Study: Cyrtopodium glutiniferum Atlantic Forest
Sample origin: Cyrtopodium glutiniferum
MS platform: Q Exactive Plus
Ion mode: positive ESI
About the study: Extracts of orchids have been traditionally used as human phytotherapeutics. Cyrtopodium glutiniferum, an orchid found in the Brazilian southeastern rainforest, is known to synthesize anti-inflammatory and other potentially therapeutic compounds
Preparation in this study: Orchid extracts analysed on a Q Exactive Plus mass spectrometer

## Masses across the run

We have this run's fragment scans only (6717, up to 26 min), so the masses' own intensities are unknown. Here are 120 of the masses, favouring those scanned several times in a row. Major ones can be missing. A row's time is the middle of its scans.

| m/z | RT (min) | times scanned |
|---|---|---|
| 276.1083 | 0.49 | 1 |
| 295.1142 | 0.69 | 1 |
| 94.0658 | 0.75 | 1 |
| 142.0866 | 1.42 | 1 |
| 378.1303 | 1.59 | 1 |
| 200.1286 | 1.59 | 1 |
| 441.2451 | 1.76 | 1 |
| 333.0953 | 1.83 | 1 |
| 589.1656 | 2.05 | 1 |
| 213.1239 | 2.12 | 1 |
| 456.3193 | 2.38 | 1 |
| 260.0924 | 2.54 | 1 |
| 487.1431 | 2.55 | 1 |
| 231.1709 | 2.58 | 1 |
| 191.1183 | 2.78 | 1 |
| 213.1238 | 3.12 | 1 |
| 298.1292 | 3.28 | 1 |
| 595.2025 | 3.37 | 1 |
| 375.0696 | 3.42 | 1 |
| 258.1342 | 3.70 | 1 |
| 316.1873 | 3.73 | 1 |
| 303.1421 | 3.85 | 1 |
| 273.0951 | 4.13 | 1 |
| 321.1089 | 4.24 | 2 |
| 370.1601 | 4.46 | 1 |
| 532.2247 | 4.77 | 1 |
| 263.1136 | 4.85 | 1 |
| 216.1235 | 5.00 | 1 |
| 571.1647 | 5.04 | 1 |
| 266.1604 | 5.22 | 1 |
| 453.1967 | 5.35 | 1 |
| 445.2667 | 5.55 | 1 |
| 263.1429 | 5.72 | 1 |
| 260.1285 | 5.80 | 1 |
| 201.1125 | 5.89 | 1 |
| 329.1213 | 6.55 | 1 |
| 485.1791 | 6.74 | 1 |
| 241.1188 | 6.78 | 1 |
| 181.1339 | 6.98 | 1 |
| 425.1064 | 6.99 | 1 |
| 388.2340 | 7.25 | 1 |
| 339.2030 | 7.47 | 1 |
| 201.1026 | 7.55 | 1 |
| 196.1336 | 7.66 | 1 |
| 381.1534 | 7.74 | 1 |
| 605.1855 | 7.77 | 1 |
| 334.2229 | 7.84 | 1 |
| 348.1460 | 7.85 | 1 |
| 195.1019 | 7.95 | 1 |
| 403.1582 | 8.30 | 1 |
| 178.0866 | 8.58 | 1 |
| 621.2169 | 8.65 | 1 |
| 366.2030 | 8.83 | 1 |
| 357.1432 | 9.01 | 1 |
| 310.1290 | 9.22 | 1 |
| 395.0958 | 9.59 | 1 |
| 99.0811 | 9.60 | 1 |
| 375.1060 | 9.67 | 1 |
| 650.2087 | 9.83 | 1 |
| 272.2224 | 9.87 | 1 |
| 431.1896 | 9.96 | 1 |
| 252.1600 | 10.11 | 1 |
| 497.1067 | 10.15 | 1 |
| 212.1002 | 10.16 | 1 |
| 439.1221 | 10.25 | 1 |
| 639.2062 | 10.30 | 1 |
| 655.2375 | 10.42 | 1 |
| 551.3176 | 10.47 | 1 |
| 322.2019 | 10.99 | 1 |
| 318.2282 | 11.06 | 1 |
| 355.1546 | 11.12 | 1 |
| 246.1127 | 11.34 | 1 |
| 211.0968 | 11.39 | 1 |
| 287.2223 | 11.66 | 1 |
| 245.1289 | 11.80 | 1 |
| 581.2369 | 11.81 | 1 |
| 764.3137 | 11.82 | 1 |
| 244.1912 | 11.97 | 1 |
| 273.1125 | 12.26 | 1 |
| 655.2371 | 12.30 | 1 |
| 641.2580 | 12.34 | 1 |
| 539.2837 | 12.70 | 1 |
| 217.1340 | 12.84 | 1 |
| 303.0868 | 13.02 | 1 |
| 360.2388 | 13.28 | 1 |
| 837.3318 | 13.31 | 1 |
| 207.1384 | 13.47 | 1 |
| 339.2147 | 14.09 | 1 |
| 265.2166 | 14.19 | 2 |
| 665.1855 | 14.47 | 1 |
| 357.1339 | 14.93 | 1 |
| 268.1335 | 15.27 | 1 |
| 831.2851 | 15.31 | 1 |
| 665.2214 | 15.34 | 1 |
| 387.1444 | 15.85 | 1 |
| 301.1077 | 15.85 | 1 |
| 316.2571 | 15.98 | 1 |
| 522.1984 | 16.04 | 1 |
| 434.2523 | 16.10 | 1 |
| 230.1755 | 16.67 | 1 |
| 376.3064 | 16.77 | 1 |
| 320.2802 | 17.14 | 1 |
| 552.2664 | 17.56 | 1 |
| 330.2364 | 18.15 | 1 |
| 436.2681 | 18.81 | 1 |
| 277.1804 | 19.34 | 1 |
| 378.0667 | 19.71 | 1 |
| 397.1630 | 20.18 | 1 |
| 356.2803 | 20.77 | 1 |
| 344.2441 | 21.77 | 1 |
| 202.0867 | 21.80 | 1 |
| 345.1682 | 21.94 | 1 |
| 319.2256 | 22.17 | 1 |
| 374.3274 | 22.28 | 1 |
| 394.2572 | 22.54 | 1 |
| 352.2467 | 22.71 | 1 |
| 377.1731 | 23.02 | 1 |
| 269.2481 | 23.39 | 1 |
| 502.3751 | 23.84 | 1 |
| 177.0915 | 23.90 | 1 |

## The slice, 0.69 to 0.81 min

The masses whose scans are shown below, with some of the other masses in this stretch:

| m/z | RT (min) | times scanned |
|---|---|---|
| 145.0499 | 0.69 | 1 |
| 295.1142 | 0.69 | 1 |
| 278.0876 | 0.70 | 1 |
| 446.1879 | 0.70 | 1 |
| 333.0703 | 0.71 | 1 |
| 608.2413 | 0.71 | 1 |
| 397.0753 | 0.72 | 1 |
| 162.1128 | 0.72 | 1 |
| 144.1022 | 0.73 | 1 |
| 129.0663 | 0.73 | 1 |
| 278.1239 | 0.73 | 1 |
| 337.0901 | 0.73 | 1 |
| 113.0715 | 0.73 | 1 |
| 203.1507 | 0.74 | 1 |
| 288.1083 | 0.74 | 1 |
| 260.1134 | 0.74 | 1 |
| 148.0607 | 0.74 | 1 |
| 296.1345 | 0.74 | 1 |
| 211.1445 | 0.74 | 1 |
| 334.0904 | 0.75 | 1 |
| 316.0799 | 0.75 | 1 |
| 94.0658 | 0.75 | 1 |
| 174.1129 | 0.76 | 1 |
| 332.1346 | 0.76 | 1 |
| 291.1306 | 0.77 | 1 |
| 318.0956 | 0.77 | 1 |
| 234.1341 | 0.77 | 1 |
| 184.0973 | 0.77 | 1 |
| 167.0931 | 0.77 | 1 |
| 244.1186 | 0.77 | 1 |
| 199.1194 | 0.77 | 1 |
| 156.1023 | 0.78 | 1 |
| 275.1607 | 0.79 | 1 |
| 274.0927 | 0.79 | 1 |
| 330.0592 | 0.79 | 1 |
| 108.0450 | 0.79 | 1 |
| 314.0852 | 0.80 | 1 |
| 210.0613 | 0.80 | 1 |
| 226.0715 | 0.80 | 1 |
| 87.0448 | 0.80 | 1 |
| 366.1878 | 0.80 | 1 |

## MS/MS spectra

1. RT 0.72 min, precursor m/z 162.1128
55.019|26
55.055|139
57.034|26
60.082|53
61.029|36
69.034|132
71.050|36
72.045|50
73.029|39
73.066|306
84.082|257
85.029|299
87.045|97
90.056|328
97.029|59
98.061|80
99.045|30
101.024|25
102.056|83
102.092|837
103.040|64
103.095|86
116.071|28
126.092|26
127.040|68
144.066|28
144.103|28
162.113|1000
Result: Ion formula C7H16NO3+; adduct and structure open.
Peak formulas, by exact mass:
  55.055 C4H7+
  60.082 C3H10N+
  61.029 C2H5O2+
  69.034 C4H5O+
  71.050 C4H7O+ (C3H9NO2 lost)
  72.045 C3H6NO+ (C4H10O2 lost)
  73.029 C3H5O2+ (C4H11NO lost)
  73.066 C4H9O+ (C3H7NO2 lost)
  84.082 C5H10N+ (C2H6O3 lost)
  85.029 C4H5O2+
  87.045 C4H7O2+ (C3H9NO lost)
  90.056 C3H8NO2+ (C4H8O lost)
  98.061 C5H8NO+
  102.056 C4H8NO2+ (C3H8O lost)
  102.092 C5H12NO+ (C2H4O2 lost)
  103.040 C4H7O3+ (C3H9N lost)
  162.113 C7H16NO3+ (precursor)

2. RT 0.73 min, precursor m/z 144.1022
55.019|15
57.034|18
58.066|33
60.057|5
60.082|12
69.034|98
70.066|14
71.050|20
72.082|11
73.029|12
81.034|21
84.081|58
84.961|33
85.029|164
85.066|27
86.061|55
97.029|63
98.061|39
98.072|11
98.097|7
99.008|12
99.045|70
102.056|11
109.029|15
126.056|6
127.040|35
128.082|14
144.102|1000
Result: Ion formula C7H14NO2+; adduct and structure open.
Peak formulas, by exact mass:
  55.019 C3H3O+ (C4H11NO lost)
  57.034 C3H5O+ (C4H9NO lost)
  58.066 C3H8N+ (C4H6O2 lost)
  60.082 C3H10N+ (C4H4O2 lost)
  69.034 C4H5O+ (C3H9NO lost)
  70.066 C4H8N+ (C3H6O2 lost)
  71.050 C4H7O+ (C3H7NO lost)
  72.082 C4H10N+ (C3H4O2 lost)
  73.029 C3H5O2+ (C4H9N lost)
  81.034 C5H5O+
  84.081 C5H10N+ (C2H4O2 lost)
  85.029 C4H5O2+ (C3H9N lost)
  85.066 C5H9O+ (C2H5NO lost)
  86.061 C4H8NO+ (C3H6O lost)
  98.061 C5H8NO+ (C2H6O lost)
  98.097 C6H12N+ (CH2O2 lost)
  99.045 C5H7O2+ (C2H7N lost)
  102.056 C4H8NO2+ (C3H6 lost)
  144.102 C7H14NO2+ (precursor)

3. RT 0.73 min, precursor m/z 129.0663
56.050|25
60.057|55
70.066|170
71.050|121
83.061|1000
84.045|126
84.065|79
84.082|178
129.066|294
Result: Ion formula C5H9N2O2+; adduct and structure open. Likely class: Carboxylic acids and derivatives.
Peak formulas, by exact mass:
  70.066 C4H8N+ (CHNO2 lost)
  71.050 C4H7O+ (CH2N2O lost)
  83.061 C4H7N2+ (CH2O2 lost)
  84.045 C4H6NO+ (CH3NO lost)
  129.066 C5H9N2O2+ (precursor)

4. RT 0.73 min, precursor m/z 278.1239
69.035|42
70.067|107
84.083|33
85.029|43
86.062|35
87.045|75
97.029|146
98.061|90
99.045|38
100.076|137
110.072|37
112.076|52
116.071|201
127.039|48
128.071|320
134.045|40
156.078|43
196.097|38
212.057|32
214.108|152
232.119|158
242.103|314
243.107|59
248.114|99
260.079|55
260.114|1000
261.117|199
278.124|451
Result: Ion formula C11H20NO7+; adduct and structure open. Likely class: Carboxylic acids and derivatives.
Peak formulas, by exact mass:
  69.035 C4H5O+
  85.029 C4H5O2+
  87.045 C4H7O2+
  97.029 C5H5O2+
  98.061 C5H8NO+
  100.076 C5H10NO+
  112.076 C6H10NO+
  116.071 C5H10NO2+
  127.039 C6H7O3+
  128.071 C6H10NO2+
  134.045 C4H8NO4+
  214.108 C10H16NO4+ (CH2O2 + H2O lost)
  232.119 C10H18NO5+ (CH2O2 lost)
  242.103 C11H16NO5+ (2 H2O lost)
  248.114 C10H18NO6+ (CH2O lost)
  260.114 C11H18NO6+ (H2O lost)
  278.124 C11H20NO7+ (precursor)

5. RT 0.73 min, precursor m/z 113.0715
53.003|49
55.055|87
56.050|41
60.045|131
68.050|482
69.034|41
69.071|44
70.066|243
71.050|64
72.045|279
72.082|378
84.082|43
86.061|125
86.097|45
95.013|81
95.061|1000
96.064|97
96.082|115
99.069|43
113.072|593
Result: Ion formula probably C5H9N2O+. This spectrum alone may not be enough to confirm it.
Structure candidates for C5H8N2O [M+H]+, most likely first:
  OCCc1c[nH]cn1: 0.18
  none of these: 0.82
Peak formulas, by exact mass:
  53.003 C3HO+ (C2H8N2 lost)
  55.055 C4H7+ (CH2N2O lost)
  56.050 C3H6N+ (C2H3NO lost)
  60.045 C2H6NO+ (C3H3N lost)
  68.050 C4H6N+ (CH3NO lost)
  69.034 C4H5O+ (CH4N2 lost)
  70.066 C4H8N+ (HNCO lost)
  71.050 C4H7O+ (CH2N2 lost)
  72.045 C3H6NO+ (C2H3N lost)
  86.061 C4H8NO+ (HCN lost)
  95.061 C5H7N2+ (H2O lost)
  113.072 C5H9N2O+ (precursor)

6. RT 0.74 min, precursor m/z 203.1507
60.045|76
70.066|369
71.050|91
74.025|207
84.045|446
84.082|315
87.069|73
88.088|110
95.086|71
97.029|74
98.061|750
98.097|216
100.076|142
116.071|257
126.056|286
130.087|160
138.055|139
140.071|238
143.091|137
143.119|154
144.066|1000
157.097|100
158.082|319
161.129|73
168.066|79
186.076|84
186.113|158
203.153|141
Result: Ion formula probably C8H19N4O2+. This spectrum alone may not be enough to confirm it.
Structure candidates for C8H18N4O2 [M+H]+, most likely first:
  Symmetric dimethylarginine, CN=C(NC)NCCCC(N)C(=O)O: 0.13
  none of these: 0.87
Peak formulas, by exact mass:
  60.045 C2H6NO+
  70.066 C4H8N+
  71.050 C4H7O+
  74.025 C2H4NO2+
  84.045 C4H6NO+
  84.082 C5H10N+
  88.088 C3H10N3+
  97.029 C5H5O2+
  98.061 C5H8NO+
  98.097 C6H12N+
  100.076 C5H10NO+
  116.071 C5H10NO2+ (C3H9N3 lost)
  130.087 C6H12NO2+ (C2H7N3 lost)
  143.119 C7H15N2O+ (CH4N2O lost)
  157.097 C7H13N2O2+ (CH6N2 lost)
  161.129 C7H17N2O2+ (CH2N2 lost)
  203.153 C8H19N4O2+ (precursor)

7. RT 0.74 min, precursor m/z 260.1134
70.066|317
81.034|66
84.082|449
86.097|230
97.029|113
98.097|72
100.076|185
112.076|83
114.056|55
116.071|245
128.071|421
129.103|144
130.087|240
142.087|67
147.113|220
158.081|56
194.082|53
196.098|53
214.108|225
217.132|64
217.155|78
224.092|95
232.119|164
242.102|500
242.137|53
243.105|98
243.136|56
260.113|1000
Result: Ion formula C11H18NO6+; adduct and structure open.
Peak formulas, by exact mass:
  70.066 C4H8N+
  81.034 C5H5O+
  84.082 C5H10N+
  86.097 C5H12N+
  97.029 C5H5O2+
  98.097 C6H12N+
  100.076 C5H10NO+
  112.076 C6H10NO+
  114.056 C5H8NO2+
  116.071 C5H10NO2+
  128.071 C6H10NO2+
  130.087 C6H12NO2+
  142.087 C7H12NO2+
  158.081 C7H12NO3+
  194.082 C10H12NO3+
  196.098 C10H14NO3+ (CH2O2 + H2O lost)
  214.108 C10H16NO4+ (CH2O2 lost)
  232.119 C10H18NO5+ (CO lost)
  260.113 C11H18NO6+ (precursor)

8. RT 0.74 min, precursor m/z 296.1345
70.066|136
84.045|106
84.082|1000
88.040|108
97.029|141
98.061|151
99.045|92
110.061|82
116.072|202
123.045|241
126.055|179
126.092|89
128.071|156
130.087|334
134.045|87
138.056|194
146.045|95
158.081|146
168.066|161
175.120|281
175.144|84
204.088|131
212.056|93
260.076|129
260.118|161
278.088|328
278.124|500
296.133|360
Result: Likely formula C11H21NO8 ([M+H]+, ion C11H22NO8+).
Peak formulas, by exact mass:
  70.066 C4H8N+
  84.045 C4H6NO+
  84.082 C5H10N+
  88.040 C3H6NO2+
  97.029 C5H5O2+
  98.061 C5H8NO+
  99.045 C5H7O2+
  110.061 C6H8NO+
  116.072 C5H10NO2+
  123.045 C7H7O2+
  126.055 C6H8NO2+
  126.092 C7H12NO+
  128.071 C6H10NO2+
  130.087 C6H12NO2+
  134.045 C4H8NO4+
  138.056 C7H8NO2+
  146.045 C5H8NO4+
  158.081 C7H12NO3+
  168.066 C8H10NO3+
  204.088 C8H14NO5+ (C3H8O3 lost)
  212.056 C9H10NO5+
  278.124 C11H20NO7+ (H2O lost)
  296.133 C11H22NO8+ (precursor)

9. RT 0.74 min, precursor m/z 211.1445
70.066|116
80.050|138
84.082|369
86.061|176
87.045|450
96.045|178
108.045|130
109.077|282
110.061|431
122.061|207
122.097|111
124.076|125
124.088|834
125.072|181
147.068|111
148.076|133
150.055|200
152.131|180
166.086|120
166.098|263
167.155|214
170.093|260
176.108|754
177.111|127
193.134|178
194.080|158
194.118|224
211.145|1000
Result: Ion formula C11H19N2O2+; adduct and structure open.
Peak formulas, by exact mass:
  70.066 C4H8N+
  80.050 C5H6N+
  84.082 C5H10N+
  86.061 C4H8NO+
  87.045 C4H7O2+
  96.045 C5H6NO+
  108.045 C6H6NO+
  109.077 C6H9N2+
  110.061 C6H8NO+
  122.061 C7H8NO+ (C4H11NO lost)
  122.097 C8H12N+ (C3H7NO2 lost)
  124.076 C7H10NO+ (C4H9NO lost)
  125.072 C6H9N2O+ (C5H10O lost)
  147.068 C9H9NO+•
  148.076 C9H10NO+
  167.155 C10H19N2+ (CO2 lost)
  176.108 C11H14NO+ (H2O + NH3 lost)
  193.134 C11H17N2O+ (H2O lost)
  194.118 C11H16NO2+ (NH3 lost)
  211.145 C11H19N2O2+ (precursor)

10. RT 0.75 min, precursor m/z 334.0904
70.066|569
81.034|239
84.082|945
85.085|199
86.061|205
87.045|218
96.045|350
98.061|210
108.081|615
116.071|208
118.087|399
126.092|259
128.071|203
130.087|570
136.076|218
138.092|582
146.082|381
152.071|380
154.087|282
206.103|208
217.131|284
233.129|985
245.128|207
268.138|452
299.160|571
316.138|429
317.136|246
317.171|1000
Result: Appears at about the same time as scan 8, and the two masses fit one molecule, C11H21NO8, as [M+H]+ there and [M+K]+ here. That would make the ion C11H21KNO8+.
Peak formulas, by exact mass:
  70.066 C4H8N+
  81.034 C5H5O+
  84.082 C5H10N+
  86.061 C4H8NO+
  87.045 C4H7O2+
  96.045 C5H6NO+
  98.061 C5H8NO+
  108.081 C7H10N+
  116.071 C5H10NO2+
  118.087 C5H12NO2+
  126.092 C7H12NO+
  128.071 C6H10NO2+
  130.087 C6H12NO2+
  136.076 C8H10NO+
  138.092 C8H12NO+
  146.082 C6H12NO3+
  152.071 C8H10NO2+
  154.087 C8H12NO2+
  206.103 C8H16NO5+

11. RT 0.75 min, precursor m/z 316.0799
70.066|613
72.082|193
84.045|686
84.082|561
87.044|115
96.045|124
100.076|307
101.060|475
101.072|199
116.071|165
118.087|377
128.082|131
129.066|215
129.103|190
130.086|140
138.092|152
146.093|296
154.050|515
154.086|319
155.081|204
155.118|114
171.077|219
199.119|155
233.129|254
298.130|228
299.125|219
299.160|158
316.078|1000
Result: Fragments with one fitting formula: 171.077 C7H11N2O3+, 154.050 C7H8NO3+, 146.093 C5H12N3O2+, 138.092 C8H12NO+, 129.103 C6H13N2O+, 129.066 C5H9N2O2+, 118.087 C5H12NO2+, 116.071 C5H10NO2+, 101.072 C4H9N2O+, 101.060 C5H9O2+, 100.076 C5H10NO+, 96.045 C5H6NO+, 87.044 C4H7O2+, 84.082 C5H10N+, 84.045 C4H6NO+, 72.082 C4H10N+. No confident formula. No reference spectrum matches.

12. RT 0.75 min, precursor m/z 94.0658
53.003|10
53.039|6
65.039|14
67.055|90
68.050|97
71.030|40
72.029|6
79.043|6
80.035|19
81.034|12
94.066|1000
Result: Neutral losses: HCN to 67.055. Fragments with one fitting formula: 65.039 C5H5+. No confident formula. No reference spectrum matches.

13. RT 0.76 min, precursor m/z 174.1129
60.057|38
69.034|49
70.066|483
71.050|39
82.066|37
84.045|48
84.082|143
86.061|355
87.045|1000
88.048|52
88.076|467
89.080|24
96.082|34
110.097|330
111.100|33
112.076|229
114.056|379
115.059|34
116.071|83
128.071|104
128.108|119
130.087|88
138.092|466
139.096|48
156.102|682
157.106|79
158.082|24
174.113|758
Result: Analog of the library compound (CC(CO)NCCCC(=O)O); mass difference +12.0000, +C. Formula C8H15NO3, [M+H]+. The scaffold is a hypothesis.
Peak formulas, by exact mass:
  69.034 C4H5O+
  70.066 C4H8N+
  86.061 C4H8NO+ (C4H8O2 lost)
  87.045 C4H7O2+ (C4H9NO lost)
  88.076 C4H10NO+ (C4H6O2 lost)
  110.097 C7H12N+ (CH2O2 + H2O lost)
  116.071 C5H10NO2+ (C3H6O lost)
  138.092 C8H12NO+ (2 H2O lost)
  156.102 C8H14NO2+ (H2O lost)
  174.113 C8H16NO3+ (precursor)

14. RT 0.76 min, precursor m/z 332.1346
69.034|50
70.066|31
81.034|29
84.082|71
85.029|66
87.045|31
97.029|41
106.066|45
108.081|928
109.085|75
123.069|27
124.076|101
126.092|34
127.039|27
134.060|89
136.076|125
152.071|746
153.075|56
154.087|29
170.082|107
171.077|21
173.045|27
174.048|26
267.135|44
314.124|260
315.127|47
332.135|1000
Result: Ion formula C14H22NO8+; adduct and structure open. Likely class: Pyridines and derivatives.
Peak formulas, by exact mass:
  69.034 C4H5O+
  84.082 C5H10N+
  85.029 C4H5O2+
  97.029 C5H5O2+
  106.066 C7H8N+
  108.081 C7H10N+
  124.076 C7H10NO+
  134.060 C8H8NO+
  136.076 C8H10NO+
  152.071 C8H10NO2+
  170.082 C8H12NO3+
  332.135 C14H22NO8+ (precursor)

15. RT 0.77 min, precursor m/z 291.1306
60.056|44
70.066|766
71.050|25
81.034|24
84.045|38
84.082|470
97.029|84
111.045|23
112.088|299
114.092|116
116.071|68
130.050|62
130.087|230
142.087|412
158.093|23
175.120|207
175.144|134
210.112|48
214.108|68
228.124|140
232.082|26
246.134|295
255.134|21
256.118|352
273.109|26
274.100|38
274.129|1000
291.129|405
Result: Likely formula C10H18N4O6 ([M+H]+, ion C10H19N4O6+). Likely class: Carboxylic acids and derivatives.
Structure candidates for C10H18N4O6 [M+H]+, most likely first:
  Argininosuccinic acid, N=C(NCCCC(N)C(=O)O)NC(CC(=O)O)C(=O)O: 0.16
  N2-(3-Carboxy-2-hydroxy-1-oxopropyl)arginine, N=C(N)NCCCC(NC(=O)C(O)CC(=O)O)C(=O)O: 0.08
  N=C(N)NCCCC(NC(=O)CC(O)C(=O)O)C(=O)O: 0.07
  none of these: 0.69
Peak formulas, by exact mass:
  70.066 C4H8N+
  84.082 C5H10N+
  97.029 C5H5O2+
  112.088 C5H10N3+
  114.092 C6H12NO+
  116.071 C5H10NO2+
  130.050 C5H8NO3+
  130.087 C6H12NO2+
  142.087 C7H12NO2+
  175.120 C6H15N4O2+
  175.144 C8H19N2O2+
  228.124 C9H16N4O3+•
  256.118 C10H16N4O4+•
  274.129 C10H18N4O5+•
  291.129 C10H19N4O6+ (precursor)

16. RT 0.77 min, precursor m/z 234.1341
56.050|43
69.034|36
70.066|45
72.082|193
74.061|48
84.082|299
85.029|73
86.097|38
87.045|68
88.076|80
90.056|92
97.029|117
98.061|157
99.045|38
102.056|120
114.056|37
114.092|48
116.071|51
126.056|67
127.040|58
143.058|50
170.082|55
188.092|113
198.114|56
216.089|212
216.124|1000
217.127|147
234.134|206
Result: Ion formula C10H20NO5+; adduct and structure open.
Peak formulas, by exact mass:
  56.050 C3H6N+
  70.066 C4H8N+
  72.082 C4H10N+
  74.061 C3H8NO+
  84.082 C5H10N+
  85.029 C4H5O2+
  87.045 C4H7O2+
  88.076 C4H10NO+
  90.056 C3H8NO2+
  97.029 C5H5O2+
  98.061 C5H8NO+
  102.056 C4H8NO2+
  114.092 C6H12NO+
  116.071 C5H10NO2+
  126.056 C6H8NO2+
  127.040 C6H7O3+
  170.082 C8H12NO3+
  188.092 C8H14NO4+ (C2H6O lost)
  198.114 C10H16NO3+ (2 H2O lost)
  216.124 C10H18NO4+ (H2O lost)
  234.134 C10H20NO5+ (precursor)

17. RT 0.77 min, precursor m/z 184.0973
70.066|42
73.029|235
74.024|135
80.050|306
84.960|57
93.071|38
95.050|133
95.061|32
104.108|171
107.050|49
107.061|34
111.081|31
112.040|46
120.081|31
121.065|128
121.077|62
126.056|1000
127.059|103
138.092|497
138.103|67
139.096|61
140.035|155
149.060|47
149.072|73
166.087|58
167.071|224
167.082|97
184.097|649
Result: Ion formula C9H14NO3+; adduct and structure open. Likely class: Carboxylic acids and derivatives.
Peak formulas, by exact mass:
  70.066 C4H8N+
  73.029 C3H5O2+
  74.024 C2H4NO2+
  80.050 C5H6N+
  95.050 C6H7O+ (C3H7NO2 lost)
  107.050 C7H7O+ (C2H7NO2 lost)
  112.040 C5H6NO2+ (C4H8O lost)
  121.065 C8H9O+ (CH5NO2 lost)
  126.056 C6H8NO2+ (C3H6O lost)
  138.092 C8H12NO+ (CH2O2 lost)
  140.035 C6H6NO3+ (C3H8 lost)
  149.060 C9H9O2+ (H2O + NH3 lost)
  166.087 C9H12NO2+ (H2O lost)
  167.071 C9H11O3+ (NH3 lost)
  184.097 C9H14NO3+ (precursor)

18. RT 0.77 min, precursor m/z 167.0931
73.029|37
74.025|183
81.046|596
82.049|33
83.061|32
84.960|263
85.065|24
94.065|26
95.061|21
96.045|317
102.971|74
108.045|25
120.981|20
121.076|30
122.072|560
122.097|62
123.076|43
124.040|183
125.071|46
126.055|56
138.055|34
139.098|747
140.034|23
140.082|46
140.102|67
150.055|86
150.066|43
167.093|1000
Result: Likely formula C7H10N4O ([M+H]+, ion C7H11N4O+).
Structure candidates for C7H10N4O [M+H]+, most likely first:
  4-amino-5-formamidomethyl-2-methylpyrimidine, Cc1ncc(CNC=O)c(N)n1: 0.41
  none of these: 0.59
Peak formulas, by exact mass:
  81.046 C4H5N2+ (C3H6N2O lost)
  83.061 C4H7N2+ (C3H4N2O lost)
  96.045 C5H6NO+ (C2H5N3 lost)
  122.072 C6H8N3+ (CH3NO lost)
  125.071 C6H9N2O+ (CH2N2 lost)
  139.098 C6H11N4+ (CO lost)
  140.082 C6H10N3O+ (HCN lost)
  150.066 C7H8N3O+ (NH3 lost)
  167.093 C7H11N4O+ (precursor)

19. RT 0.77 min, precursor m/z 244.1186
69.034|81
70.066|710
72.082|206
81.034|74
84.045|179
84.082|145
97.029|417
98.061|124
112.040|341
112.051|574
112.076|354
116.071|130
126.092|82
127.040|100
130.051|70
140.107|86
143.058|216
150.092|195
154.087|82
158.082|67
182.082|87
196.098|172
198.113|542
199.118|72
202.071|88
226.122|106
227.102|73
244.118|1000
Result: Ion formula C11H18NO5+; adduct and structure open. Likely class: Carboxylic acids and derivatives.
Peak formulas, by exact mass:
  69.034 C4H5O+
  70.066 C4H8N+
  72.082 C4H10N+
  81.034 C5H5O+
  84.045 C4H6NO+
  84.082 C5H10N+
  97.029 C5H5O2+
  98.061 C5H8NO+
  112.040 C5H6NO2+
  112.076 C6H10NO+
  116.071 C5H10NO2+
  126.092 C7H12NO+
  127.040 C6H7O3+
  130.051 C5H8NO3+
  140.107 C8H14NO+
  150.092 C9H12NO+ (C2H6O4 lost)
  154.087 C8H12NO2+ (C3H6O3 lost)
  158.082 C7H12NO3+ (C4H6O2 lost)
  182.082 C9H12NO3+ (C2H6O2 lost)
  196.098 C10H14NO3+ (CH4O2 lost)
  198.113 C10H16NO3+ (CH2O2 lost)
  202.071 C8H12NO5+ (C3H6 lost)
  244.118 C11H18NO5+ (precursor)

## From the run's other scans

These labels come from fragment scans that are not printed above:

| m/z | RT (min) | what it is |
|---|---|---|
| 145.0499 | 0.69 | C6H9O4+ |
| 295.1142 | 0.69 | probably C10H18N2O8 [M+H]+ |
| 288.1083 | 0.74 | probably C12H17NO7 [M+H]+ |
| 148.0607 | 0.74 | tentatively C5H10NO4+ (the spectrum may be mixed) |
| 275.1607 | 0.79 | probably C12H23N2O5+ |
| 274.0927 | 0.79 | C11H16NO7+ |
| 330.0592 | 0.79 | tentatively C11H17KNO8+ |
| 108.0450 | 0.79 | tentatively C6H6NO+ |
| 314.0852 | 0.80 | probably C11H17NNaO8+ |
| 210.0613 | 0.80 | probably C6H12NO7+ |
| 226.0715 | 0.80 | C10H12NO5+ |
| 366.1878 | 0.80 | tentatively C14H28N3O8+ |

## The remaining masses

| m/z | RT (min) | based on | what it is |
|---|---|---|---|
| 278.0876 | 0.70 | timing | probably [M+H-NH3]+ of the molecule that gives 295.1142 (C10H18N2O8) |
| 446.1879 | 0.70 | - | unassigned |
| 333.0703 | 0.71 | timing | probably [M+K]+ of the molecule that gives 295.1142 (C10H18N2O8) |
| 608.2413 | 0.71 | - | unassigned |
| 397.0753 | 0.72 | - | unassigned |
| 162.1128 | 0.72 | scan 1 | C7H16NO3+ |
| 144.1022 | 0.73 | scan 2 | C7H14NO2+ |
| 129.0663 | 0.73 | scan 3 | C5H9N2O2+ |
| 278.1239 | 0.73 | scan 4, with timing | probably [M+H-H2O]+ of the molecule that gives 296.1345 (C11H21NO8) |
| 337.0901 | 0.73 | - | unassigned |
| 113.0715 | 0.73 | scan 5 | tentatively C5H9N2O+ |
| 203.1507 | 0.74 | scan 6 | tentatively C8H19N4O2+ |
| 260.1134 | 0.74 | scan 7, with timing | probably [M+H-2H2O]+ of the molecule that gives 296.1345 (C11H21NO8) |
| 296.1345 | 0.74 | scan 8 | probably C11H21NO8 [M+H]+ |
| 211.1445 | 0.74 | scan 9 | C11H19N2O2+ |
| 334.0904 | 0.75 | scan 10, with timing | probably [M+K]+ of the molecule that gives 296.1345 (C11H21NO8) |
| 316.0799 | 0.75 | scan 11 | unassigned |
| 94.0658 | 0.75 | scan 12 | unassigned |
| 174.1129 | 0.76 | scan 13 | probably C8H15NO3 [M+H]+ |
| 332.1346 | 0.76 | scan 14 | C14H22NO8+ |
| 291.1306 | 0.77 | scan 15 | probably C10H18N4O6 [M+H]+ |
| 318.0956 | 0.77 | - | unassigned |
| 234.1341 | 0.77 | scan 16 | C10H20NO5+ |
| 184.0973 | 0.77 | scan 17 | C9H14NO3+ |
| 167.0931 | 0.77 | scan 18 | probably C7H10N4O [M+H]+ |
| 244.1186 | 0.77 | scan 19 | C11H18NO5+ |
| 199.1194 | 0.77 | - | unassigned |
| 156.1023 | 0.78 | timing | probably [M+H-H2O]+ of the molecule that gives 174.1129 (C8H15NO3) |
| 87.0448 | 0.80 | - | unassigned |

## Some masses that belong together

- At 0.69 min, 3 masses probably come from one molecule, C10H18N2O8: 295.1142 [M+H]+, 333.0703 [M+K]+ and 278.0876 [M+H-NH3]+.
- At 0.74 min, 4 masses probably come from one molecule, C11H21NO8: 296.1345 [M+H]+, 334.0904 [M+K]+, 278.1239 [M+H-H2O]+ and 260.1134 [M+H-2H2O]+.
- At 0.76 min, 2 masses probably come from one molecule, C8H15NO3: 174.1129 [M+H]+ and 156.1023 [M+H-H2O]+.